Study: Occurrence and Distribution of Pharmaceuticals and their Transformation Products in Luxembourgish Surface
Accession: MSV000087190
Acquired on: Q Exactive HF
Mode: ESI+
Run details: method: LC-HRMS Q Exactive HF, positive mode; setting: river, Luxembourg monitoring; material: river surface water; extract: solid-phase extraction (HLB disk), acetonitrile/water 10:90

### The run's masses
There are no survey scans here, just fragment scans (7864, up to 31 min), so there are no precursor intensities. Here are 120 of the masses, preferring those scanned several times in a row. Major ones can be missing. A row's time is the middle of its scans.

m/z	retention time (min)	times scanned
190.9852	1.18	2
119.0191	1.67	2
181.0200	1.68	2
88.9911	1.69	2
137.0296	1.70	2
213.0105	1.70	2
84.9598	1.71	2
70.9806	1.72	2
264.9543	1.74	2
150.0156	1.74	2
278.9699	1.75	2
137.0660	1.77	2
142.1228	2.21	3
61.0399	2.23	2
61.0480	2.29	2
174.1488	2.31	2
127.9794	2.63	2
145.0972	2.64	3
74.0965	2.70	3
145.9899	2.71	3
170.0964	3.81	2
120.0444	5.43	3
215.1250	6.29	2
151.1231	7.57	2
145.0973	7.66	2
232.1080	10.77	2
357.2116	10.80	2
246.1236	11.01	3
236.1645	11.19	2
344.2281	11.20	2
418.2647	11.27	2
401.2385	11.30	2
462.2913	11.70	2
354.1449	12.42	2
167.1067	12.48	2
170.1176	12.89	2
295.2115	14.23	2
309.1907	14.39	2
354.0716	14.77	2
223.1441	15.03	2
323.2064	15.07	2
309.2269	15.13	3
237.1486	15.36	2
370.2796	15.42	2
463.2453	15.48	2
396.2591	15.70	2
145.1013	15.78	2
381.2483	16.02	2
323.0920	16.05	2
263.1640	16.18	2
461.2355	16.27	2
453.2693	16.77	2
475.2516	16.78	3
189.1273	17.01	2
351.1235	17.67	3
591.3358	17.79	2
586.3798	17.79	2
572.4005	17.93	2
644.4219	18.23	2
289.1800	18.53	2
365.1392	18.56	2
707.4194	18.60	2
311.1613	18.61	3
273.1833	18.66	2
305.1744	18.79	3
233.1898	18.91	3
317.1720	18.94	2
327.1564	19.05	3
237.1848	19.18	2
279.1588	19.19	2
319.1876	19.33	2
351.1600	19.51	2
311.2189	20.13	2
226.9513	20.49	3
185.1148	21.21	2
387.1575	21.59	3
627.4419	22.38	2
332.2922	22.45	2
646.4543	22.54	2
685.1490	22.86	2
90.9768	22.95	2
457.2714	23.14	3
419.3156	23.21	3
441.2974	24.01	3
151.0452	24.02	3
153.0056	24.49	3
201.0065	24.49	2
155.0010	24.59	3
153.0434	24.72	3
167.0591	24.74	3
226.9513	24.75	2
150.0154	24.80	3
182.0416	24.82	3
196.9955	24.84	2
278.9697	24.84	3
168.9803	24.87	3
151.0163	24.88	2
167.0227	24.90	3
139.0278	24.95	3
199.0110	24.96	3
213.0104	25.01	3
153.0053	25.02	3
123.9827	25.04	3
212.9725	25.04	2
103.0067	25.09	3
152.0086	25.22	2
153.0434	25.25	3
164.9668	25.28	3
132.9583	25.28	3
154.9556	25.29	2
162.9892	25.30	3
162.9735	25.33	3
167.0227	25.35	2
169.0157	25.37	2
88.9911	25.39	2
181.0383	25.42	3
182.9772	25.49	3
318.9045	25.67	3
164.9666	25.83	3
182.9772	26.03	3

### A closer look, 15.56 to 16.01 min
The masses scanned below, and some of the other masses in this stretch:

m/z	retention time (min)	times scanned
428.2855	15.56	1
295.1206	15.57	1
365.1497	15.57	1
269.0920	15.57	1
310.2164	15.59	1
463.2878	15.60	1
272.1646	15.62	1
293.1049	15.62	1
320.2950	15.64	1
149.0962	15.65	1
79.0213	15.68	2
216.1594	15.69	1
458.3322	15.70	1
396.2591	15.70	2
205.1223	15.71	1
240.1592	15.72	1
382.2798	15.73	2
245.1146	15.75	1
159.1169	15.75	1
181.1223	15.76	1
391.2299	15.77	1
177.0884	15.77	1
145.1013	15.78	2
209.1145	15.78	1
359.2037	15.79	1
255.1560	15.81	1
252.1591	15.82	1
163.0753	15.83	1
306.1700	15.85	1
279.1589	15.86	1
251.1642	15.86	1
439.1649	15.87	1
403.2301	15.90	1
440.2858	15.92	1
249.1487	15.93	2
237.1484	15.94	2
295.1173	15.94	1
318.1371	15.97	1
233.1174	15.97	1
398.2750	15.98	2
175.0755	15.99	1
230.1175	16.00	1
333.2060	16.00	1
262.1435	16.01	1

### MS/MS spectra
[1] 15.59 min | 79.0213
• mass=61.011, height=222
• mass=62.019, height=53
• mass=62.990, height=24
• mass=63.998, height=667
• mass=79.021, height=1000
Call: Dimethyl sulfoxide, C[S+](C)[O-]; C2H6OS, [M+H]+. No standard was run. (p = 0.90).
Ranked candidates for C2H6OS [M+H]+: Dimethyl sulfoxide, C[S+](C)[O-], p=90%; other, p=10%
Fragment ions: m/z 79.021 precursor; m/z 61.011 C2H5S+ loss of H2O

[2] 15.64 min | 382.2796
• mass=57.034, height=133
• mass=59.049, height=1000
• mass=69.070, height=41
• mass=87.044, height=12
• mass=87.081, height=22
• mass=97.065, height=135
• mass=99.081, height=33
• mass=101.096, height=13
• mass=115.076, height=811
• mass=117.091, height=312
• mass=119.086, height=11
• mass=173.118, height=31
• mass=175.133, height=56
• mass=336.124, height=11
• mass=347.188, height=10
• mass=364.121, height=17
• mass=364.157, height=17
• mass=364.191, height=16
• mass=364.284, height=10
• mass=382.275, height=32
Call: Likely formula C18H36O7 ([M+NH4]+, ion C18H40NO7+). (p = 0.98). Likely class: Organooxygen compounds.
Fragment ions: m/z 175.133 C9H19O3+; m/z 117.091 C6H13O2+; m/z 115.076 C6H11O2+; m/z 97.065 C6H9O+; m/z 69.070 C5H9+; m/z 59.049 C3H7O+; m/z 57.034 C3H5O+

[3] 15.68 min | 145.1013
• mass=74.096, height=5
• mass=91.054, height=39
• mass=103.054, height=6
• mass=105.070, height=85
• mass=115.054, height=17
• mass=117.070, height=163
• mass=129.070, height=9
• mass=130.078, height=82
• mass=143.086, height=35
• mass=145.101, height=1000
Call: Ion formula C11H13+; adduct and structure open. (p = 1.00).
Fragment ions: m/z 145.101 precursor; m/z 130.078 C10H10+•; m/z 129.070 C10H9+ loss of CH4; m/z 117.070 C9H9+ loss of C2H4; m/z 115.054 C9H7+ loss of C2H6; m/z 105.070 C8H9+ loss of C3H4; m/z 91.054 C7H7+ loss of C4H6

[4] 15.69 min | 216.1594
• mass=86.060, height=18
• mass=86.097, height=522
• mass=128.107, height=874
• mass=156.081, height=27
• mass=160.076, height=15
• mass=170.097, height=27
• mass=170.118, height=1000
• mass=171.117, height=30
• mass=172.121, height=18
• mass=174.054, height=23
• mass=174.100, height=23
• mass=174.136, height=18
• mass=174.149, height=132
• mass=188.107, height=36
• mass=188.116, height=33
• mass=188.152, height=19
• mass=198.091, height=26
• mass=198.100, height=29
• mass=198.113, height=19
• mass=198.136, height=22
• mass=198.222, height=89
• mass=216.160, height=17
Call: Ethyl 3-(N-butylacetamido)propionate, CCCCN(CCC(=O)OCC)C(C)=O; C11H21NO3, [M+H]+. No standard was run. (p = 0.94). Likely class: Carboxylic acids and derivatives.
Ranked candidates for C11H21NO3 [M+H]+: Ethyl 3-(N-butylacetamido)propionate, CCCCN(CCC(=O)OCC)C(C)=O, p=94%; other, p=6%
Fragment ions: m/z 216.160 precursor; m/z 174.149 C9H20NO2+ loss of C2H2O; m/z 170.118 C9H16NO2+ loss of C2H6O; m/z 128.107 C7H14NO+ loss of C4H8O2; m/z 86.097 C5H12N+

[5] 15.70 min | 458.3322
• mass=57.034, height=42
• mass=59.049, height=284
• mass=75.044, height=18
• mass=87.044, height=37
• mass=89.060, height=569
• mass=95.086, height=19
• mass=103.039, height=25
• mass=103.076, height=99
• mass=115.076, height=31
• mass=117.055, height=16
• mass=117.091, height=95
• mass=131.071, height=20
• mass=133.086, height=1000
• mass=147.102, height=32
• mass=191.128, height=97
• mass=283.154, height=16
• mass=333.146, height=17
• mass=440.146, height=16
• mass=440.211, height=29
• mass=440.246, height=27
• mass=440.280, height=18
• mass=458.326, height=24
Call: Likely formula C21H44O9 ([M+NH4]+, ion C21H48NO9+). (p = 0.96). Likely class: Organooxygen compounds.
Ranked candidates for C21H44O9 [M+NH4]+: CC(CO)OCC(C)OCC(C)OCC(C)OCC(C)OCCOCCOCCO (in silico), p=9%; CC(O)COC(C)COC(C)COC(C)COC(C)COCCOCCOCCO (in silico), p=4%; other, p=87%
Fragment ions: m/z 191.128 C9H19O4+; m/z 133.086 C6H13O3+; m/z 117.091 C6H13O2+; m/z 103.076 C5H11O2+; m/z 89.060 C4H9O2+; m/z 59.049 C3H7O+; m/z 57.034 C3H5O+

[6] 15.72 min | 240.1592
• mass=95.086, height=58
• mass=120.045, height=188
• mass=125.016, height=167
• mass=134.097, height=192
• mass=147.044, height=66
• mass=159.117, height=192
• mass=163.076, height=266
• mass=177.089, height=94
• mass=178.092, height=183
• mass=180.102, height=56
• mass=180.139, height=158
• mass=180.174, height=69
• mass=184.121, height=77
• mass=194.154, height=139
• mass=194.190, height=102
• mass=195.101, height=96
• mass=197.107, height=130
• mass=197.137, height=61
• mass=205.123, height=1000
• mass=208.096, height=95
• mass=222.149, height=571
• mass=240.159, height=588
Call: Ion formula C13H22NO3+; adduct and structure open. (p = 1.00).
Ranked candidates for C13H18O3 [M+NH4]+: 2-Hydroxyibuprofen, CC(C(=O)O)c1ccc(CC(C)(C)O)cc1, p=14%; other, p=86%
Fragment ions: m/z 240.159 precursor; m/z 222.149 C13H20NO2+ loss of H2O; m/z 205.123 C13H17O2+ loss of H2O + NH3; m/z 194.154 C12H20NO+ loss of CH2O2; m/z 180.139 C11H18NO+ loss of C2H4O2; m/z 180.102 C10H14NO2+ loss of C3H8O; m/z 163.076 C10H11O2+; m/z 159.117 C12H15+; m/z 134.097 C9H12N+; m/z 120.045 C7H6NO+; m/z 95.086 C7H11+

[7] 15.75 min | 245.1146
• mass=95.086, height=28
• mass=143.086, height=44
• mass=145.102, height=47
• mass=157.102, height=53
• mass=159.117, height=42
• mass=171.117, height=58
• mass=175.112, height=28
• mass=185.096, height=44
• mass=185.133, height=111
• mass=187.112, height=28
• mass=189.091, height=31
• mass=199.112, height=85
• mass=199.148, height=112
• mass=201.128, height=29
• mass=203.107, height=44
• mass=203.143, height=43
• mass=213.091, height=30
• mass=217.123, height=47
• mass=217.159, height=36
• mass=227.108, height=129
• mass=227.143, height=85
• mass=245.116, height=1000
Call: Ion formula C13H18NaO3+; adduct and structure open. This ion alone may not settle the call.

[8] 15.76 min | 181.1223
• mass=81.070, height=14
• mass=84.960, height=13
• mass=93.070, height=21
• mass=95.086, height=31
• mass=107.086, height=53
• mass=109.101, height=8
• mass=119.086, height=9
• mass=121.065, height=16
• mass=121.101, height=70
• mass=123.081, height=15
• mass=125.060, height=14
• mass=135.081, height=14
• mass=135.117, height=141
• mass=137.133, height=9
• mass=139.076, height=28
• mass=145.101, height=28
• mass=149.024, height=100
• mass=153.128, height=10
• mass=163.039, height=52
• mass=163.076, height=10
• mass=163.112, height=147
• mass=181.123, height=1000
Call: Likely Dihydroactinidiolide, CC1(C)CCCC2(C)OC(=O)C=C12 (C11H16O2, [M+H]+). (p = 0.81). Likely class: Benzofurans.
Ranked candidates for C11H16O2 [M+H]+: Dihydroactinidiolide, CC1(C)CCCC2(C)OC(=O)C=C12, p=81%; other, p=19%
Fragment ions: m/z 181.123 precursor; m/z 163.112 C11H15O+ loss of H2O; m/z 153.128 C10H17O+ loss of CO; m/z 145.101 C11H13+ loss of 2 H2O; m/z 139.076 C8H11O2+ loss of C3H6; m/z 137.133 C10H17+ loss of CO2; m/z 135.117 C10H15+ loss of CH2O2; m/z 135.081 C9H11O+ loss of C2H6O; m/z 125.060 C7H9O2+ loss of C4H8; m/z 123.081 C8H11O+ loss of C3H6O; m/z 121.101 C9H13+ loss of C2H4O2; m/z 121.065 C8H9O+ loss of C3H8O; m/z 119.086 C9H11+ loss of C2H6O2; m/z 109.101 C8H13+ loss of C3H4O2; m/z 107.086 C8H11+ loss of C3H6O2; m/z 95.086 C7H11+ loss of C4H6O2; m/z 93.070 C7H9+ loss of C4H8O2; m/z 81.070 C6H9+

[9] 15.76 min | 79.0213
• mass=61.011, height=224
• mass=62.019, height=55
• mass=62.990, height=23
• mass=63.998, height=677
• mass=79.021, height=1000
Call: Dimethyl sulfoxide, C[S+](C)[O-]; C2H6OS, [M+H]+. No standard was run. (p = 0.90).
Ranked candidates for C2H6OS [M+H]+: Dimethyl sulfoxide, C[S+](C)[O-], p=90%; other, p=10%
Fragment ions: m/z 79.021 precursor; m/z 61.011 C2H5S+ loss of H2O

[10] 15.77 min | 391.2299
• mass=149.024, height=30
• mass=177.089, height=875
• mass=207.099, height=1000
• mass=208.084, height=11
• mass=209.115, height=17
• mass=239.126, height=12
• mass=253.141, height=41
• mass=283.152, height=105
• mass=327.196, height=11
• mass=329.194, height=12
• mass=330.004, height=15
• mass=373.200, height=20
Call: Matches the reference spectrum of Hexa(methoxymethyl)melamine. Formula C15H30N6O6, ion [M+H]+, structure COCN(COC)c1nc(N(COC)COC)nc(N(COC)COC)n1. A positional isomer or stereoisomer could give the same spectrum. Belongs to Organonitrogen compounds.
Fragment ions: m/z 329.194 C13H25N6O4+ loss of C2H6O2; m/z 253.141 C9H21N2O6+; m/z 207.099 C8H11N6O+; m/z 177.089 C7H9N6+

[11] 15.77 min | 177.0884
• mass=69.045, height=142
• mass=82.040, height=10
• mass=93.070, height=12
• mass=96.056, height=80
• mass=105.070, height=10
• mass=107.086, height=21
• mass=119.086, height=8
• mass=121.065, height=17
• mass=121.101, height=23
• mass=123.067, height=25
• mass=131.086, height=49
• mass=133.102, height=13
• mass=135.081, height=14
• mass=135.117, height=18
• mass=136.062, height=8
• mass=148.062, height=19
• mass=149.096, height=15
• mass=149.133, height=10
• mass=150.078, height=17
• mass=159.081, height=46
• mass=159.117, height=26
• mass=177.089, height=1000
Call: Best ion formula, uncertain: C7H9N6+. The call may need more than this one scan. (p = 0.67).
Fragment ions: m/z 177.089 precursor; m/z 150.078 C6H8N5+ loss of HCN; m/z 148.062 C6H6N5+ loss of CH3N; m/z 136.062 C5H6N5+ loss of C2H3N; m/z 123.067 C5H7N4+ loss of C2H2N2; m/z 96.056 C4H6N3+ loss of C3H3N3; m/z 82.040 C3H4N3+ loss of C4H5N3; m/z 69.045 C3H5N2+

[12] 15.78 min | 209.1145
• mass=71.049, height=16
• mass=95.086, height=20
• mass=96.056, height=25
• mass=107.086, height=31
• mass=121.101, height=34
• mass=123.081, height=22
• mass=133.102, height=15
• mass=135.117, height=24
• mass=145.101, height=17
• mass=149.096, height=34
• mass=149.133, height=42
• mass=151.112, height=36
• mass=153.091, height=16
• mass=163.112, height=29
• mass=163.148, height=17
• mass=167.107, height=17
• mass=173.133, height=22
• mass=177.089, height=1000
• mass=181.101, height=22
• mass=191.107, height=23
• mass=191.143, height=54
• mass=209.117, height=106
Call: Likely formula C12H16O3 ([M+H]+, ion C12H17O3+). Some main peaks are unassigned, so the spectrum may be mixed.

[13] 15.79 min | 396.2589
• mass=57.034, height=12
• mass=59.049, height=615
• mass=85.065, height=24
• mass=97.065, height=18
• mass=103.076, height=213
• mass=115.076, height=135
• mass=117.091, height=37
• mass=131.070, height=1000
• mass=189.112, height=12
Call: Likely formula C18H34O8 ([M+NH4]+, ion C18H38NO8+). (p = 0.93).
Fragment ions: m/z 131.070 C6H11O3+; m/z 115.076 C6H11O2+; m/z 103.076 C5H11O2+; m/z 59.049 C3H7O+

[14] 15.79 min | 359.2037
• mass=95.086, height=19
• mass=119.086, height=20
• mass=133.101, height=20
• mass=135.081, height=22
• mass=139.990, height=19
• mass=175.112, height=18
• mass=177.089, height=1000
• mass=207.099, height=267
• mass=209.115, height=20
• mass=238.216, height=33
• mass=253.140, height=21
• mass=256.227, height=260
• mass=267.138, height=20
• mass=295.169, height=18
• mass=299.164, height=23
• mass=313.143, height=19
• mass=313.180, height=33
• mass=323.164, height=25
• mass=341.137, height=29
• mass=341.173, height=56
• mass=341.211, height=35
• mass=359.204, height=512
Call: Ion formula C14H27N6O5+; adduct and structure open. (p = 0.95). Likely class: Organonitrogen compounds. A better scan would help confirm this.
Fragment ions: m/z 359.204 precursor; m/z 177.089 C7H9N6+

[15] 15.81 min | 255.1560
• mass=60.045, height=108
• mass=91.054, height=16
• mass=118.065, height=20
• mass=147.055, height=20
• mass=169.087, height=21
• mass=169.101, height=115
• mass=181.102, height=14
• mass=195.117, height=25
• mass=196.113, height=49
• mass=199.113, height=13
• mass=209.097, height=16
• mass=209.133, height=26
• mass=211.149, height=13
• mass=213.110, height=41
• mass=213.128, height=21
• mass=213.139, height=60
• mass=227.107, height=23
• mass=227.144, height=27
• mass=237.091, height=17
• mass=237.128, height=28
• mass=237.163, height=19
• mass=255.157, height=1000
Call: Mass differences fit C3H6 to 213.110. Small ions: 60.045 C2H6NO+.

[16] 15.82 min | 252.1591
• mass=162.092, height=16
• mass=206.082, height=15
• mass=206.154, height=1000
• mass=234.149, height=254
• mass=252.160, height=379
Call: Likely formula C14H21NO3 ([M+H]+, ion C14H22NO3+). (p = 0.90).
Fragment ions: m/z 252.160 precursor; m/z 234.149 C14H20NO2+ loss of H2O; m/z 206.154 C13H20NO+ loss of CH2O2

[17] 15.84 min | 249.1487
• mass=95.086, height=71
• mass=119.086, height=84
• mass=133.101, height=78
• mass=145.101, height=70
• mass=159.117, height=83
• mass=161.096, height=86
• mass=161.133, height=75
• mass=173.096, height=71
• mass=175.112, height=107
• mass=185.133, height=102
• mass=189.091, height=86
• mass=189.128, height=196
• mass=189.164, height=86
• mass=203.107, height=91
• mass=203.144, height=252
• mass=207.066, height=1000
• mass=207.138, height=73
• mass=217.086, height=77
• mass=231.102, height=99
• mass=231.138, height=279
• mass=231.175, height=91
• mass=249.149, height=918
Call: Ion formula C15H21O3+; adduct and structure open.

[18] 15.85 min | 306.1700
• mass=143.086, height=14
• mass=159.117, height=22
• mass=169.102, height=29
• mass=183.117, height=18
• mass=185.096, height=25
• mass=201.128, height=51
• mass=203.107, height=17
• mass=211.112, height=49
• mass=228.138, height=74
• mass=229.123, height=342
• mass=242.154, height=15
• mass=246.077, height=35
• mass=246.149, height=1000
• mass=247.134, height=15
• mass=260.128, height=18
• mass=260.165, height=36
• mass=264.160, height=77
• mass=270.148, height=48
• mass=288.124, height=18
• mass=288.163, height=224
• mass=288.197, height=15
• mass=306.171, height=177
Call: Ion formula C17H24NO4+; adduct and structure open. (p = 1.00).
Fragment ions: m/z 306.171 precursor; m/z 270.148 C17H20NO2+ loss of 2 H2O; m/z 264.160 C15H22NO3+ loss of C2H2O; m/z 246.149 C15H20NO2+ loss of C2H4O2; m/z 229.123 C15H17O2+ loss of C2H7NO2; m/z 228.138 C15H18NO+ loss of C2H6O3; m/z 211.112 C15H15O+; m/z 201.128 C14H17O+

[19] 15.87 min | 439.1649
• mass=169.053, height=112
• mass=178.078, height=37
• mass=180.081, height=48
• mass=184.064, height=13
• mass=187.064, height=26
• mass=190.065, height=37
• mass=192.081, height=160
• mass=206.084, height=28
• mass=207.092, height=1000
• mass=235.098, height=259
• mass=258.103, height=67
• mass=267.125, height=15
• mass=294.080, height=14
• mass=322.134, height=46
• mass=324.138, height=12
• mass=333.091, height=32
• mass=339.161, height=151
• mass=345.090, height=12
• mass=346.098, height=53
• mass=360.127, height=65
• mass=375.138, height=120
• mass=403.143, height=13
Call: Tentatively CC(O)CCc1nc(Cl)c(CO)n1Cc1ccc(-c2ccccc2-c2nn[nH]n2)cc1 or a related isomer (C22H23ClN6O2, [M+H]+). (p = 0.52).
Ranked candidates for C22H23ClN6O2 [M+H]+: CC(O)CCc1nc(Cl)c(CO)n1Cc1ccc(-c2ccccc2-c2nn[nH]n2)cc1, p=23%; CCCC(O)c1nc(Cl)c(CO)n1Cc1ccc(-c2ccccc2-c2nn[nH]n2)cc1, p=6%; other, p=71%
Fragment ions: m/z 339.161 C22H19N4+; m/z 258.103 C17H12N3+; m/z 235.098 C14H11N4+; m/z 207.092 C14H11N2+; m/z 192.081 C14H10N+; m/z 180.081 C13H10N+; m/z 169.053 C8H10ClN2+

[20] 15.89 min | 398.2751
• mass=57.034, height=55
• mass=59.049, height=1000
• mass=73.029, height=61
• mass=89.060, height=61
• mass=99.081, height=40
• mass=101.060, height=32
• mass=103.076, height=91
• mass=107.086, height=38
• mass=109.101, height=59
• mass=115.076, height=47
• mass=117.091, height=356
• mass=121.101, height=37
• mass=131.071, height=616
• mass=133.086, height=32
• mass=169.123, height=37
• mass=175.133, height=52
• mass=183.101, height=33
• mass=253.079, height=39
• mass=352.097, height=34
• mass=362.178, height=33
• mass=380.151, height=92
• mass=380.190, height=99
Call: Likely formula C18H36O8 ([M+NH4]+, ion C18H40NO8+). (p = 0.94).
Fragment ions: m/z 175.133 C9H19O3+; m/z 131.071 C6H11O3+; m/z 117.091 C6H13O2+; m/z 115.076 C6H11O2+; m/z 109.101 C8H13+; m/z 103.076 C5H11O2+; m/z 89.060 C4H9O2+; m/z 73.029 C3H5O2+; m/z 59.049 C3H7O+; m/z 57.034 C3H5O+

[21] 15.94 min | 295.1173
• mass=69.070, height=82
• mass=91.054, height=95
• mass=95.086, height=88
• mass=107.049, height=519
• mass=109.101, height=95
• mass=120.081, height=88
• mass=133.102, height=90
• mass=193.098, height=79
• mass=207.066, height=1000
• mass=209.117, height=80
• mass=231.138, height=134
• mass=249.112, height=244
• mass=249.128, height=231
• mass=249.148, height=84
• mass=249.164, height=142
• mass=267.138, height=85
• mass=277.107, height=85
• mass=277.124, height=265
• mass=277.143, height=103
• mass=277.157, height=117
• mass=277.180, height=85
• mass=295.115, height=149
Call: Ion formula C15H19O6+; adduct and structure open. (p = 0.97).
Fragment ions: m/z 295.115 precursor; m/z 277.107 C15H17O5+ loss of H2O; m/z 249.112 C14H17O4+ loss of CH2O2; m/z 209.117 C12H17O3+ loss of C3H2O3; m/z 207.066 C11H11O4+ loss of C4H8O2; m/z 133.102 C10H13+; m/z 109.101 C8H13+; m/z 107.049 C7H7O+; m/z 95.086 C7H11+; m/z 91.054 C7H7+; m/z 69.070 C5H9+

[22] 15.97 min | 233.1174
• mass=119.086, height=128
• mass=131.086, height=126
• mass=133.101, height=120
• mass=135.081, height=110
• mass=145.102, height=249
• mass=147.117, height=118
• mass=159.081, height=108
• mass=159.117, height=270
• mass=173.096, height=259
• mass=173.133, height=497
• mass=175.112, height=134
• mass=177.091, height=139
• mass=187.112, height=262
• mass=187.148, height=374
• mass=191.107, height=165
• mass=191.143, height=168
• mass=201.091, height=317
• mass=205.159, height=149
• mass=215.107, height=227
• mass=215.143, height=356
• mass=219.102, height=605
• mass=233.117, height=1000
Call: Ion formula C14H17O3+; adduct and structure open. (p = 0.99).
Fragment ions: m/z 233.117 precursor; m/z 219.102 C13H15O3+ loss of CH2; m/z 215.107 C14H15O2+ loss of H2O; m/z 201.091 C13H13O2+ loss of CH4O; m/z 191.107 C12H15O2+ loss of C2H2O; m/z 187.112 C13H15O+ loss of CH2O2; m/z 177.091 C11H13O2+ loss of C3H4O; m/z 175.112 C12H15O+ loss of C2H2O2; m/z 173.096 C12H13O+ loss of C2H4O2; m/z 159.117 C12H15+ loss of C2H2O3; m/z 159.081 C11H11O+ loss of C3H6O2; m/z 147.117 C11H15+ loss of C3H2O3; m/z 145.102 C11H13+ loss of C3H4O3; m/z 135.081 C9H11O+ loss of C5H6O2; m/z 133.101 C10H13+; m/z 131.086 C10H11+; m/z 119.086 C9H11+

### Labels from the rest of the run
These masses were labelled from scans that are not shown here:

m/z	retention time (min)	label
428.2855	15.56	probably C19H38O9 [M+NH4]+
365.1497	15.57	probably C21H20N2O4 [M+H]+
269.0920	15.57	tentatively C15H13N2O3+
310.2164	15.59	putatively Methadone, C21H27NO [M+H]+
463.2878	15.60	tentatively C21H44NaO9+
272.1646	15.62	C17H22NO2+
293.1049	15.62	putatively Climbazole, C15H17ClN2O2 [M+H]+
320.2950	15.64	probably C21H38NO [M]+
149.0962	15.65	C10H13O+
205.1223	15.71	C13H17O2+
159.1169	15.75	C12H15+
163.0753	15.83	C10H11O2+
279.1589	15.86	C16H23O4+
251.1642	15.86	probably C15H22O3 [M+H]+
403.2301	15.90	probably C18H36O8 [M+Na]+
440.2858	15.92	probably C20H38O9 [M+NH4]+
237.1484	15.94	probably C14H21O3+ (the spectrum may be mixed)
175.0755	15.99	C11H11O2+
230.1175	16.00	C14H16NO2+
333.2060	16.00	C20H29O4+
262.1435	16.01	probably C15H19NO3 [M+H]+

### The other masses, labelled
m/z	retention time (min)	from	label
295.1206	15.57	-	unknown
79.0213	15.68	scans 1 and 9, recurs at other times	Dimethyl sulfoxide, C2H6OS [M+H]+, usually a lab contaminant (perhaps background, or a peak's tail)
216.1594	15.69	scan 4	Ethyl 3-(N-butylacetamido)propionate, C11H21NO3 [M+H]+
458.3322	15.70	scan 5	probably C21H44O9 [M+NH4]+
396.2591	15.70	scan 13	probably C18H34O8 [M+NH4]+
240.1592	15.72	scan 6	C13H22NO3+
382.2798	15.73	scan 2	probably C18H36O7 [M+NH4]+
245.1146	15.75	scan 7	probably C13H18NaO3+
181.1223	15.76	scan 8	likely Dihydroactinidiolide, C11H16O2 [M+H]+
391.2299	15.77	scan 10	putatively Hexa(methoxymethyl)melamine, C15H30N6O6 [M+H]+, usually a lab contaminant
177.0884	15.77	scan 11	tentatively C7H9N6+
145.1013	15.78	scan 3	C11H13+
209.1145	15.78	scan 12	probably C12H16O3 [M+H]+ (the spectrum may be mixed)
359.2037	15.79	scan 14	probably C14H27N6O5+
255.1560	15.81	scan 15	unknown
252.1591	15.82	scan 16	probably C14H21NO3 [M+H]+
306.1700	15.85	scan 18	C17H24NO4+
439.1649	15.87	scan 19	tentatively CC(O)CCc1nc(Cl)c(CO)n1Cc1ccc(-c2ccccc2-c2nn[nH]n2)cc1 or an isomer, C22H23ClN6O2 [M+H]+
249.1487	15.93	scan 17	probably C15H21O3+
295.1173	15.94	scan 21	C15H19O6+
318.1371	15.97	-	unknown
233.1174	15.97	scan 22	C14H17O3+
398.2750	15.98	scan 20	probably C18H36O8 [M+NH4]+